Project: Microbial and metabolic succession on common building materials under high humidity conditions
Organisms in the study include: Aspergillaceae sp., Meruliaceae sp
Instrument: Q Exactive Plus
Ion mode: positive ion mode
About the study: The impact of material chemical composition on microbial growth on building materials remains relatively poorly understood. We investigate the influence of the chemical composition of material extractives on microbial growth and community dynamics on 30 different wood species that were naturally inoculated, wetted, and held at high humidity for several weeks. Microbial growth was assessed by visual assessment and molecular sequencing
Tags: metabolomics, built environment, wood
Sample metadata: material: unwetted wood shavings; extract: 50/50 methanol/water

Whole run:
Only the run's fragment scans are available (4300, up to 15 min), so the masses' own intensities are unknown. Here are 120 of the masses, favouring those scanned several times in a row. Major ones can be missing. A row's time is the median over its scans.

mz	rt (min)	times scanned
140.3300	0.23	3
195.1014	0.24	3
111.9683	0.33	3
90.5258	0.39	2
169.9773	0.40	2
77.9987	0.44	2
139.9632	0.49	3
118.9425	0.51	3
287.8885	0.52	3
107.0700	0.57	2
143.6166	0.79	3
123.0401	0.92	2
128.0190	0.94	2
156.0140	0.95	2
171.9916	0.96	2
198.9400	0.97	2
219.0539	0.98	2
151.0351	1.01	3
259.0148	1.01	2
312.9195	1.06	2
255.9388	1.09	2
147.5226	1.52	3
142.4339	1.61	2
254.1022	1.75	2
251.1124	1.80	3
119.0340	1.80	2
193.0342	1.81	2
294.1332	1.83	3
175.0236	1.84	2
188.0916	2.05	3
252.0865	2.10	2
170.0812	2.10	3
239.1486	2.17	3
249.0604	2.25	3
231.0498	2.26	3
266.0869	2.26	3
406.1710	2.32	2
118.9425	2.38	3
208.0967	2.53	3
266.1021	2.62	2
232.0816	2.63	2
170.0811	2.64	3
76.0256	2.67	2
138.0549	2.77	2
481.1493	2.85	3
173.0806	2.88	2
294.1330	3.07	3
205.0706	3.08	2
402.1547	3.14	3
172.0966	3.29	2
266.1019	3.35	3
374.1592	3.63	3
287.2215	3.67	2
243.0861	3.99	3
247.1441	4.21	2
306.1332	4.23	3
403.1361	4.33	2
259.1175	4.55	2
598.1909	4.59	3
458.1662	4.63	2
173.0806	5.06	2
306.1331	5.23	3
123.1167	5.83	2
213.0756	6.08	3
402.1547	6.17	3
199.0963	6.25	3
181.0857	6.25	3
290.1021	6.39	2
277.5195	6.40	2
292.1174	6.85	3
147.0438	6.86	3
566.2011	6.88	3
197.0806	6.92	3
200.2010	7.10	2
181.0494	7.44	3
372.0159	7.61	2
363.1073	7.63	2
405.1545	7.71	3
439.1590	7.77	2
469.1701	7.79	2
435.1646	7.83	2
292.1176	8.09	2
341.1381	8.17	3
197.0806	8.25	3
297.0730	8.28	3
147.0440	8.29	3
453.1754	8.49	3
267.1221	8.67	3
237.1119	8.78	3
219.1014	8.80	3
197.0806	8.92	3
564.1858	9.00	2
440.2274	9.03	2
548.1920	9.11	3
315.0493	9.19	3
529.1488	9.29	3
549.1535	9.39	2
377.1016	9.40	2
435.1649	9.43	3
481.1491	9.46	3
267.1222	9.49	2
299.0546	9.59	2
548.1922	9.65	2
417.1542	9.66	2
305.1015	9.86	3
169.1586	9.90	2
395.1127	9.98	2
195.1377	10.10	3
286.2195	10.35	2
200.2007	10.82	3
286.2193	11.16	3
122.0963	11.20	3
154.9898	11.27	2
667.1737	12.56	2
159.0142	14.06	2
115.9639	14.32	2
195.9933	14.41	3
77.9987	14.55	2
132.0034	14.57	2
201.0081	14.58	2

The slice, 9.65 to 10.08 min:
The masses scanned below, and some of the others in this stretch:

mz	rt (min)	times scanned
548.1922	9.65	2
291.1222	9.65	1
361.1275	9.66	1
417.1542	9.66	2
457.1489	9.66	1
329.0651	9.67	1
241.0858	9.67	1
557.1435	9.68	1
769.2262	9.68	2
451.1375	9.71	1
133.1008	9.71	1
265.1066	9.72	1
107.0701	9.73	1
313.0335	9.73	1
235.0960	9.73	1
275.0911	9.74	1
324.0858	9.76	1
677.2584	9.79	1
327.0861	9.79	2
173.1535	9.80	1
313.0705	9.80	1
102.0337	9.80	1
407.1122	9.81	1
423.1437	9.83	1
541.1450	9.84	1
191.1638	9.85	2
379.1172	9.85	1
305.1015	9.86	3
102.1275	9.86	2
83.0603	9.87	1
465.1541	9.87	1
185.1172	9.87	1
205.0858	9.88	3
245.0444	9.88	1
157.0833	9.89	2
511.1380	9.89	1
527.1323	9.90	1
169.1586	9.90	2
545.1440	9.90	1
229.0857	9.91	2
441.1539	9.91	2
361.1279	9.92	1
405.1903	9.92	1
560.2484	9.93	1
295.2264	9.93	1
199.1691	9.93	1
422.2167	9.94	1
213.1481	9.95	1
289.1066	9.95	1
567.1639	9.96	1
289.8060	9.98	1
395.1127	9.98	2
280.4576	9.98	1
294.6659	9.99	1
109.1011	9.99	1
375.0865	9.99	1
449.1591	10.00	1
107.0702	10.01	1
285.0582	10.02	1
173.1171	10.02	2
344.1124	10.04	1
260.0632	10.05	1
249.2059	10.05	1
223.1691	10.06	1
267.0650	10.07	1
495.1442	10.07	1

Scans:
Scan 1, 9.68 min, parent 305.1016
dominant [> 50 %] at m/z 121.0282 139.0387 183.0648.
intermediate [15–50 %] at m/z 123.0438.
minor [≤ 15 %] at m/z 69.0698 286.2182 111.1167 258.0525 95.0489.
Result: Ion formula C16H17O6+; adduct and structure open.
Peak assignments: 69.0698 C5H9+; 95.0489 C6H7O+; 121.0282 C7H5O2+; 123.0438 C7H7O2+; 139.0387 C7H7O3+; 183.0648 C9H11O4+

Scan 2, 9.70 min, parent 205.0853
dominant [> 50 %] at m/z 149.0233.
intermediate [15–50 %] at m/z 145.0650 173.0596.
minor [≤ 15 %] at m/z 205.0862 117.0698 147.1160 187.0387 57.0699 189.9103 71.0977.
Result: Ion formula C12H13O3+; adduct and structure open.
Peak assignments: 57.0699 C4H9+; 117.0698 C9H9+; 145.0650 C10H9O+; 149.0233 C8H5O3+; 173.0596 C11H9O2+; 205.0862 precursor

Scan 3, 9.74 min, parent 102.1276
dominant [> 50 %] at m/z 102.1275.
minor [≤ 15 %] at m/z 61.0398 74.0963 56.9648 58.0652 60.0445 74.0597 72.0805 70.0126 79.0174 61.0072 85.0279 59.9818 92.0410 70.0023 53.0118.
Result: Ion formula C6H16N+; adduct and structure open.

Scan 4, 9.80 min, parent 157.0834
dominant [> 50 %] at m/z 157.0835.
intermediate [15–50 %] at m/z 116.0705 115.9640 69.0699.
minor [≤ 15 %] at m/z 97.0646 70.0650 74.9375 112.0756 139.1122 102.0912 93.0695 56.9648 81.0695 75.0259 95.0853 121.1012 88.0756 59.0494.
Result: Fragments with one fitting formula: 116.0705 C5H10NO2+, 112.0756 C6H10NO+, 88.0756 C4H10NO+, 59.0494 C3H7O+.

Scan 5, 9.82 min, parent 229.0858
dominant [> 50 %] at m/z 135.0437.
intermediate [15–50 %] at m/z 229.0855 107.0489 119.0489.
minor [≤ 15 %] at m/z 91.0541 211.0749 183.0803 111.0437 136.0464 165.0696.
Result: Ion formula C14H13O3+; adduct and structure open. Likely class: Stilbenes.
Peak assignments: 91.0541 C7H7+; 107.0489 C7H7O+; 111.0437 C6H7O2+; 119.0489 C8H7O+; 135.0437 C8H7O2+; 165.0696 C13H9+; 183.0803 C13H11O+; 211.0749 C14H11O2+; 229.0855 precursor

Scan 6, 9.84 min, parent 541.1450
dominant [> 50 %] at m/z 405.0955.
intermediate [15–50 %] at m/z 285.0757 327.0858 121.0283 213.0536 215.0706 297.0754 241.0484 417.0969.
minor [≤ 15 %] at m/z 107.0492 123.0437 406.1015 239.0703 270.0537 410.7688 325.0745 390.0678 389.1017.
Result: Ranked ion formulas (unconfirmed): C26H25N2O11+ 0.38. Fragments with one fitting formula: 123.0437 C7H7O2+, 107.0492 C7H7O+.

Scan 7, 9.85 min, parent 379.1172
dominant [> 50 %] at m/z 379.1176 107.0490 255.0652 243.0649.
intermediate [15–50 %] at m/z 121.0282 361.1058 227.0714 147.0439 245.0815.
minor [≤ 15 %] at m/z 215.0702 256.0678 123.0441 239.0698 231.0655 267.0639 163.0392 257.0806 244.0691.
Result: Ion formula C22H19O6+; adduct and structure open.
Peak assignments: 107.0490 C7H7O+; 121.0282 C7H5O2+; 123.0441 C7H7O2+; 147.0439 C9H7O2+; 163.0392 C9H7O3+; 215.0702 C13H11O3+; 231.0655 C13H11O4+; 239.0698 C15H11O3+; 243.0649 C14H11O4+; 255.0652 C15H11O4+; 257.0806 C15H13O4+; 267.0639 C16H11O4+; 361.1058 C22H17O5+; 379.1176 precursor

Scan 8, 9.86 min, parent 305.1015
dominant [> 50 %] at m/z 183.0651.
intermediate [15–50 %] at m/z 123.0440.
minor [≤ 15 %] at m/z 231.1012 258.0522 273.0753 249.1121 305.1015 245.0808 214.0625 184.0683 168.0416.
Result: Ion formula C16H17O6+; adduct and structure open.
Peak assignments: 123.0440 C7H7O2+; 183.0651 C9H11O4+; 231.1012 C14H15O3+; 245.0808 C14H13O4+; 249.1121 C14H17O4+; 258.0522 C14H10O5+•; 273.0753 C15H13O5+; 305.1015 precursor

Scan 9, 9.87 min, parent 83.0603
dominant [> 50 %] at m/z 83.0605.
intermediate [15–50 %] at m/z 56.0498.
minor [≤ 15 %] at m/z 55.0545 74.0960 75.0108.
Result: Ion C4H7N2+, likely [M+H]+ of C4H6N2; structure open.
Ranked candidates for C4H6N2 [M+H]+: Fomepizole, Cc1cn[nH]c1 38%; 4-methylimidazole, Cc1cnc[nH]1 7%; something else 55%
Peak assignments: 56.0498 C3H6N+; 83.0605 precursor

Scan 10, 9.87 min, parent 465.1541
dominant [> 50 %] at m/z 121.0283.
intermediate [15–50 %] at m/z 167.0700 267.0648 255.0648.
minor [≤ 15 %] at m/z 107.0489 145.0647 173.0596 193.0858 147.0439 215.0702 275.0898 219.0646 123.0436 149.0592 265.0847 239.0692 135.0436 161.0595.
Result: Tentative composition C26H25O8+.
Peak assignments: 107.0489 C7H7O+; 121.0283 C7H5O2+; 123.0436 C7H7O2+; 135.0436 C8H7O2+; 145.0647 C10H9O+; 147.0439 C9H7O2+; 149.0592 C9H9O2+; 161.0595 C10H9O2+; 167.0700 C9H11O3+; 173.0596 C11H9O2+; 193.0858 C11H13O3+; 215.0702 C13H11O3+; 219.0646 C12H11O4+; 239.0692 C15H11O3+; 255.0648 C15H11O4+; 265.0847 C17H13O3+; 267.0648 C16H11O4+

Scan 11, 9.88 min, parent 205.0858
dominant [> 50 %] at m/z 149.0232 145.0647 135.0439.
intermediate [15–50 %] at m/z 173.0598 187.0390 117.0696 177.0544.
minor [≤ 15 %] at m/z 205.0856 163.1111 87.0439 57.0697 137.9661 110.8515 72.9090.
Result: Ion formula C12H13O3+; adduct and structure open.
Peak assignments: 57.0697 C4H9+; 87.0439 C4H7O2+; 117.0696 C9H9+; 135.0439 C8H7O2+; 145.0647 C10H9O+; 149.0232 C8H5O3+; 173.0598 C11H9O2+; 177.0544 C10H9O3+; 205.0856 precursor

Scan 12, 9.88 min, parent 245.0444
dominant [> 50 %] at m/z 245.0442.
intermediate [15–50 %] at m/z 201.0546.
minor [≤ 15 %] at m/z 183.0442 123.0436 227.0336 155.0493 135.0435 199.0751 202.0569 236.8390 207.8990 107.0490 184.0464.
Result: Ion C13H9O5+, likely [M+H]+ of C13H8O5; structure open.
Ranked candidates for C13H8O5 [M+H]+: Urolithin C, O=c1oc2cc(O)ccc2c2cc(O)c(O)cc12 47%; 4,9,10-trihydroxybenzo[c]chromen-6-one, O=c1oc2c(O)cccc2c2c(O)c(O)ccc12 7%; something else 46%
Peak assignments: 155.0493 C11H7O+; 183.0442 C12H7O2+; 201.0546 C12H9O3+; 227.0336 C13H7O4+; 245.0442 precursor

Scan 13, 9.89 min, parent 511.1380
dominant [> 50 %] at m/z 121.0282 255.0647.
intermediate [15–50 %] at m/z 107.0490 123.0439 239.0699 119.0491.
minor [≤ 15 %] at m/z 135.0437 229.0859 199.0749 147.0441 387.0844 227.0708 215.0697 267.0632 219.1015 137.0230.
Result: Tentative composition C30H23O8+.
Peak assignments: 107.0490 C7H7O+; 119.0491 C8H7O+; 121.0282 C7H5O2+; 123.0439 C7H7O2+; 135.0437 C8H7O2+; 137.0230 C7H5O3+; 147.0441 C9H7O2+; 199.0749 C13H11O2+; 215.0697 C13H11O3+; 227.0708 C14H11O3+; 229.0859 C14H13O3+; 239.0699 C15H11O3+; 255.0647 C15H11O4+; 387.0844 C23H15O6+

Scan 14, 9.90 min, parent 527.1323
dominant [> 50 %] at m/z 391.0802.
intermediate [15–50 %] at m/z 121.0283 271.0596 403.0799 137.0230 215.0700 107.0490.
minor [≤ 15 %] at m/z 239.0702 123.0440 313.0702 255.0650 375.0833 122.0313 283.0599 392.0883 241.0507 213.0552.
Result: Tentative composition C30H23O9+.
Ranked candidates for C30H24O10 [M+H-H2O]+: O=C1c2c(O)cc(O)cc2OC(c2ccc(O)cc2)C1c1c(O)cc(O)c2c1OC(c1ccc(O)cc1)C(O)C2 21%; something else 79%
Peak assignments: 107.0490 C7H7O+; 121.0283 C7H5O2+; 123.0440 C7H7O2+; 137.0230 C7H5O3+; 213.0552 C13H9O3+; 215.0700 C13H11O3+; 239.0702 C15H11O3+; 255.0650 C15H11O4+; 271.0596 C15H11O5+; 283.0599 C16H11O5+; 313.0702 C17H13O6+; 391.0802 C22H15O7+; 403.0799 C23H15O7+

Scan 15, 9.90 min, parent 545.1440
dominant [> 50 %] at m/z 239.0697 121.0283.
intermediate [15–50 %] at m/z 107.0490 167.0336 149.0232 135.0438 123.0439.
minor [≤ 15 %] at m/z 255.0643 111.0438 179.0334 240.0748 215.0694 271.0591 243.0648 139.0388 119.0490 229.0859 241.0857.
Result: Ion formula C30H25O10+; adduct and structure open.
Peak assignments: 107.0490 C7H7O+; 111.0438 C6H7O2+; 119.0490 C8H7O+; 121.0283 C7H5O2+; 123.0439 C7H7O2+; 135.0438 C8H7O2+; 139.0388 C7H7O3+; 149.0232 C8H5O3+; 167.0336 C8H7O4+; 179.0334 C9H7O4+; 215.0694 C13H11O3+; 229.0859 C14H13O3+; 239.0697 C15H11O3+; 241.0857 C15H13O3+; 243.0648 C14H11O4+; 255.0643 C15H11O4+; 271.0591 C15H11O5+

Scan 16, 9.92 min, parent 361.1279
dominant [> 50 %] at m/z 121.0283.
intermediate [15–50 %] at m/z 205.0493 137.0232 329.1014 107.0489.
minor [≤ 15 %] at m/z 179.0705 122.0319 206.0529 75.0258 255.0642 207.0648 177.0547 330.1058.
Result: Ion C19H21O7+, likely [M+H]+ of C19H20O7; structure open.
Ranked candidates for C19H20O7 [M+H]+: COc1ccc(C2(OC)Oc3ccccc3C(=O)C2(O)OC)cc1OC 15%; something else 85%
Peak assignments: 107.0489 C7H7O+; 121.0283 C7H5O2+; 137.0232 C7H5O3+; 177.0547 C10H9O3+; 179.0705 C10H11O3+; 205.0493 C11H9O4+; 207.0648 C11H11O4+; 255.0642 C15H11O4+; 329.1014 C18H17O6+

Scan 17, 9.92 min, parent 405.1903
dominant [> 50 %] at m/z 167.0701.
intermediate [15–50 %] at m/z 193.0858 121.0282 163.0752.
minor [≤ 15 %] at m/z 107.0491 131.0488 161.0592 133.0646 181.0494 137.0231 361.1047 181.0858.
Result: Ion formula C22H29O7+; adduct and structure open.
Peak assignments: 107.0491 C7H7O+; 121.0282 C7H5O2+; 131.0488 C9H7O+; 133.0646 C9H9O+; 137.0231 C7H5O3+; 161.0592 C10H9O2+; 163.0752 C10H11O2+; 167.0701 C9H11O3+; 181.0494 C9H9O4+; 181.0858 C10H13O3+; 193.0858 C11H13O3+

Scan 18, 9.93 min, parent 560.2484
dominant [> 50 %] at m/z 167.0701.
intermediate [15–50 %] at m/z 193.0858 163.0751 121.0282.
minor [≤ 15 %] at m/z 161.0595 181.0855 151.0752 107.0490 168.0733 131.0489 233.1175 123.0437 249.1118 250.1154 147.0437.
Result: Tentative composition C29H38NO10+.
Peak assignments: 107.0490 C7H7O+; 121.0282 C7H5O2+; 123.0437 C7H7O2+; 131.0489 C9H7O+; 147.0437 C9H7O2+; 151.0752 C9H11O2+; 161.0595 C10H9O2+; 163.0751 C10H11O2+; 167.0701 C9H11O3+; 181.0855 C10H13O3+; 193.0858 C11H13O3+; 233.1175 C14H17O3+; 249.1118 C14H17O4+

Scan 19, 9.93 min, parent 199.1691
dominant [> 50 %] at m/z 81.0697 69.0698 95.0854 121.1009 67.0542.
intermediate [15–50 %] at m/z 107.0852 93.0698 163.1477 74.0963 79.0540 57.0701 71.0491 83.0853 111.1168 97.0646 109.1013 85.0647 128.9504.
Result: Ion C12H23O2+, likely [M+H]+ of C12H22O2; structure open.
Peak assignments: 57.0701 C4H9+; 67.0542 C5H7+; 69.0698 C5H9+; 71.0491 C4H7O+; 79.0540 C6H7+; 81.0697 C6H9+; 83.0853 C6H11+; 85.0647 C5H9O+; 93.0698 C7H9+; 95.0854 C7H11+; 97.0646 C6H9O+; 107.0852 C8H11+; 109.1013 C8H13+; 111.1168 C8H15+; 121.1009 C9H13+; 163.1477 C12H19+

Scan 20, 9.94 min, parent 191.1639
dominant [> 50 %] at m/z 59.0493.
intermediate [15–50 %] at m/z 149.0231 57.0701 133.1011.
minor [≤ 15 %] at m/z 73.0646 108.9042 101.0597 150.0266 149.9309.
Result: Ion C10H23O3+, likely [M+H]+ of C10H22O3; structure open. Likely class: Organooxygen compounds.
Ranked candidates for C10H22O3 [M+H]+: 1-(1-butoxypropan-2-yloxy)propan-2-ol, CCCCOCC(C)OCC(C)O 17%; 3-(3-butoxypropoxy)propan-1-ol, CCCCOCCCOCCCO (in silico) 3%; something else 80%
Peak assignments: 57.0701 C4H9+; 59.0493 C3H7O+; 73.0646 C4H9O+; 101.0597 C5H9O2+

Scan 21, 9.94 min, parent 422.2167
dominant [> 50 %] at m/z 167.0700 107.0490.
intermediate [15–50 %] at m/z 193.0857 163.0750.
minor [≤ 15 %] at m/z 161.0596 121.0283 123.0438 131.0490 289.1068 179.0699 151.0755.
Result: Ion C22H32NO7+, likely [M+NH4]+ of C22H28O7; structure open.
Ranked candidates for C22H28O7 [M+NH4]+: COCC=Cc1ccc(OC(CO)Cc2cc(OC)c(O)c(OC)c2)c(OC)c1 (in silico) 13%; COCC=Cc1ccc(OC(CO)C(OC)c2ccc(O)c(OC)c2)c(OC)c1 6%; COCC=Cc1ccc(OC(COC)C(O)c2ccc(O)c(OC)c2)c(OC)c1 5%; something else 76%
Peak assignments: 107.0490 C7H7O+; 121.0283 C7H5O2+; 123.0438 C7H7O2+; 131.0490 C9H7O+; 151.0755 C9H11O2+; 161.0596 C10H9O2+; 163.0750 C10H11O2+; 167.0700 C9H11O3+; 179.0699 C10H11O3+; 193.0857 C11H13O3+; 289.1068 C16H17O5+

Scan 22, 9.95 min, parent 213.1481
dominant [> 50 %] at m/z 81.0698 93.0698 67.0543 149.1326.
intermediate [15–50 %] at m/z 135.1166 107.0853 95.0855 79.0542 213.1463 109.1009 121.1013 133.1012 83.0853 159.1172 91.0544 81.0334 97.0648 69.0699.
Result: Ion formula C12H21O3+; adduct and structure open.
Peak assignments: 67.0543 C5H7+; 69.0699 C5H9+; 79.0542 C6H7+; 81.0334 C5H5O+; 81.0698 C6H9+; 83.0853 C6H11+; 91.0544 C7H7+; 93.0698 C7H9+; 95.0855 C7H11+; 97.0648 C6H9O+; 107.0853 C8H11+; 109.1009 C8H13+; 121.1013 C9H13+; 133.1012 C10H13+; 135.1166 C10H15+; 149.1326 C11H17+; 159.1172 C12H15+; 213.1463 precursor

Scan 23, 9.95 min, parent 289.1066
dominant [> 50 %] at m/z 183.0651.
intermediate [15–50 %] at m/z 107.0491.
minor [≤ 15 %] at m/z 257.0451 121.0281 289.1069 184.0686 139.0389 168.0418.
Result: Tentative composition C16H17O5+.
Peak assignments: 107.0491 C7H7O+; 121.0281 C7H5O2+; 139.0389 C7H7O3+; 183.0651 C9H11O4+; 289.1069 precursor

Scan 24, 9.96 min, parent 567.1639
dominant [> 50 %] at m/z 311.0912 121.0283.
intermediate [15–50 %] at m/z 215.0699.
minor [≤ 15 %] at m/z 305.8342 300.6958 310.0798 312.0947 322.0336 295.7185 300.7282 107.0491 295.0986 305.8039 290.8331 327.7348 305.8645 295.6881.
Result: Tentative composition C31H28NaO9+. This ion alone may not settle the call.
Peak assignments: 107.0491 C7H7O+; 121.0283 C7H5O2+; 215.0699 C13H11O3+; 311.0912 C18H15O5+

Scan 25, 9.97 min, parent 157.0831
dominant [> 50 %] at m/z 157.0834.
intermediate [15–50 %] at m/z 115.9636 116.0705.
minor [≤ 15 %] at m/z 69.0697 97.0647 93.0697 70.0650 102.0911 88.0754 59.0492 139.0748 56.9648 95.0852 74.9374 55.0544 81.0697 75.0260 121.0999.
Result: Fragments with one fitting formula: 116.0705 C5H10NO2+, 88.0754 C4H10NO+, 59.0492 C3H7O+.

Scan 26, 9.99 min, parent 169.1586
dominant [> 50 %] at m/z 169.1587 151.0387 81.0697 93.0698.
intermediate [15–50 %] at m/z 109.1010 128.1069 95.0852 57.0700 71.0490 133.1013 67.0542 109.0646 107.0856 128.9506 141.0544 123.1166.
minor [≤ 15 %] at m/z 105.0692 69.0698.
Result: Ion C11H21O+, likely [M+H]+ of C11H20O; structure open.

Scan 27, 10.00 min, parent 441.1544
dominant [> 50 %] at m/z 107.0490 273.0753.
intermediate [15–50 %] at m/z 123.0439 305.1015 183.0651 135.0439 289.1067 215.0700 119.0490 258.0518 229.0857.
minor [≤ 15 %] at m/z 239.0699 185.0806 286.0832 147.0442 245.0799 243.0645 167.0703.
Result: Ion C24H25O8+, likely [M+H]+ of C24H24O8; structure open.
Peak assignments: 107.0490 C7H7O+; 119.0490 C8H7O+; 123.0439 C7H7O2+; 135.0439 C8H7O2+; 147.0442 C9H7O2+; 167.0703 C9H11O3+; 183.0651 C9H11O4+; 185.0806 C9H13O4+; 215.0700 C13H11O3+; 229.0857 C14H13O3+; 239.0699 C15H11O3+; 243.0645 C14H11O4+; 245.0799 C14H13O4+; 258.0518 C14H10O5+•; 273.0753 C15H13O5+; 286.0832 C16H14O5+•; 289.1067 C16H17O5+; 305.1015 C16H17O6+

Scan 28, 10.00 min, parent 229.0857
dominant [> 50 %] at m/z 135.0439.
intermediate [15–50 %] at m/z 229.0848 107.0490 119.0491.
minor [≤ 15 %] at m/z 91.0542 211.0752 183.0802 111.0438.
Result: Ion formula C14H13O3+; adduct and structure open.
Peak assignments: 91.0542 C7H7+; 107.0490 C7H7O+; 111.0438 C6H7O2+; 119.0491 C8H7O+; 135.0439 C8H7O2+; 183.0802 C13H11O+; 211.0752 C14H11O2+; 229.0848 precursor

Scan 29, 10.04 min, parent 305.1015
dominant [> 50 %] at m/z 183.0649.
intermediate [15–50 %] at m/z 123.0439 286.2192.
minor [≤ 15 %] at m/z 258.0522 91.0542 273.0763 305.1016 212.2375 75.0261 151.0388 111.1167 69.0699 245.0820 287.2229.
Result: Ion formula C16H17O6+; adduct and structure open.
Peak assignments: 69.0699 C5H9+; 91.0542 C7H7+; 123.0439 C7H7O2+; 151.0388 C8H7O3+; 183.0649 C9H11O4+; 258.0522 C14H10O5+•; 273.0763 C15H13O5+; 305.1016 precursor

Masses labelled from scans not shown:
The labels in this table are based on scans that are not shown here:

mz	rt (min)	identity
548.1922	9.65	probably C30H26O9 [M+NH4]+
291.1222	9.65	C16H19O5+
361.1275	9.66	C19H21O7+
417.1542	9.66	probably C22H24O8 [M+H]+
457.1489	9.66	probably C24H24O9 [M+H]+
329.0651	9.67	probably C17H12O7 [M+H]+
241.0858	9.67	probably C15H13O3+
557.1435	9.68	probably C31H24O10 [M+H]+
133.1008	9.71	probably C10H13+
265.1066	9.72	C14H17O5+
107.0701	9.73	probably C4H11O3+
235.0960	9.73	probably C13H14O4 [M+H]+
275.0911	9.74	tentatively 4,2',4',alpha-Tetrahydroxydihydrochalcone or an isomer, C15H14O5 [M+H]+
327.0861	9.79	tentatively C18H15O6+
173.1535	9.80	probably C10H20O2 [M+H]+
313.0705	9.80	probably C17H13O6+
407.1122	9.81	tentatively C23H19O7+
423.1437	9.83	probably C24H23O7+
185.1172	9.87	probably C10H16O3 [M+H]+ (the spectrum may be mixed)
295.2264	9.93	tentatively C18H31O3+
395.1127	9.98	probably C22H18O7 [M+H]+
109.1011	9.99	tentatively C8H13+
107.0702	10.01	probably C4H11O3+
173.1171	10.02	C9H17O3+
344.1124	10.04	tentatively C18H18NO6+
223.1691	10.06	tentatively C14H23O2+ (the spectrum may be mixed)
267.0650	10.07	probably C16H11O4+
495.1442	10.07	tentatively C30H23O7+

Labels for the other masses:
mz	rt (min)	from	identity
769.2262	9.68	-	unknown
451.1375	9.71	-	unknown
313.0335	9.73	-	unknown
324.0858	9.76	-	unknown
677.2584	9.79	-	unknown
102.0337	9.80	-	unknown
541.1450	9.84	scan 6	unknown
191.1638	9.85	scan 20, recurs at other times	probably C10H22O3 [M+H]+ (perhaps background, or a peak's tail)
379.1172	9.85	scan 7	C22H19O6+
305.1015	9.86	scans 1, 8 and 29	C16H17O6+
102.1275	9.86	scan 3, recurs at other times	probably C6H16N+ (perhaps background, or a peak's tail)
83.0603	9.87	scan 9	probably C4H6N2 [M+H]+
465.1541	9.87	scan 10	tentatively C26H25O8+
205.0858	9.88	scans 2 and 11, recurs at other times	C12H13O3+ (perhaps background, or a peak's tail)
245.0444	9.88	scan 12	probably C13H8O5 [M+H]+
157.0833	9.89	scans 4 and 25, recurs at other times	unknown (perhaps background, or a peak's tail)
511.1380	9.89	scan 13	tentatively C30H23O8+
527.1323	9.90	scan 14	tentatively C30H23O9+
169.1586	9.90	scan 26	probably C11H20O [M+H]+
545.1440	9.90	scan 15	C30H25O10+
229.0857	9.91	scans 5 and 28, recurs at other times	C14H13O3+ (perhaps background, or a peak's tail)
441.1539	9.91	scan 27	probably C24H24O8 [M+H]+
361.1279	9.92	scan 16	probably C19H20O7 [M+H]+
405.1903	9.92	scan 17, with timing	probably [M+H]+ of the molecule that gives 422.2167 (C22H28O7)
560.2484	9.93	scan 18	tentatively C29H38NO10+
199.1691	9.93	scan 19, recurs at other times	probably C12H22O2 [M+H]+ (perhaps background, or a peak's tail)
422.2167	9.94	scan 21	probably C22H28O7 [M+NH4]+
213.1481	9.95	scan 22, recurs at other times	C12H21O3+ (perhaps background, or a peak's tail)
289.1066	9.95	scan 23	tentatively C16H17O5+
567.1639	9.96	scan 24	tentatively C31H28NaO9+
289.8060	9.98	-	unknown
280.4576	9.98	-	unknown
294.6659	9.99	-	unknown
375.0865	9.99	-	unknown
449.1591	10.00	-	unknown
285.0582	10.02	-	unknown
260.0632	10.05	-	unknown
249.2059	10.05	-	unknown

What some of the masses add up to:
- At 9.94 min, 2 masses probably come from one molecule, C22H28O7: 422.2167 [M+NH4]+ and 405.1903 [M+H]+.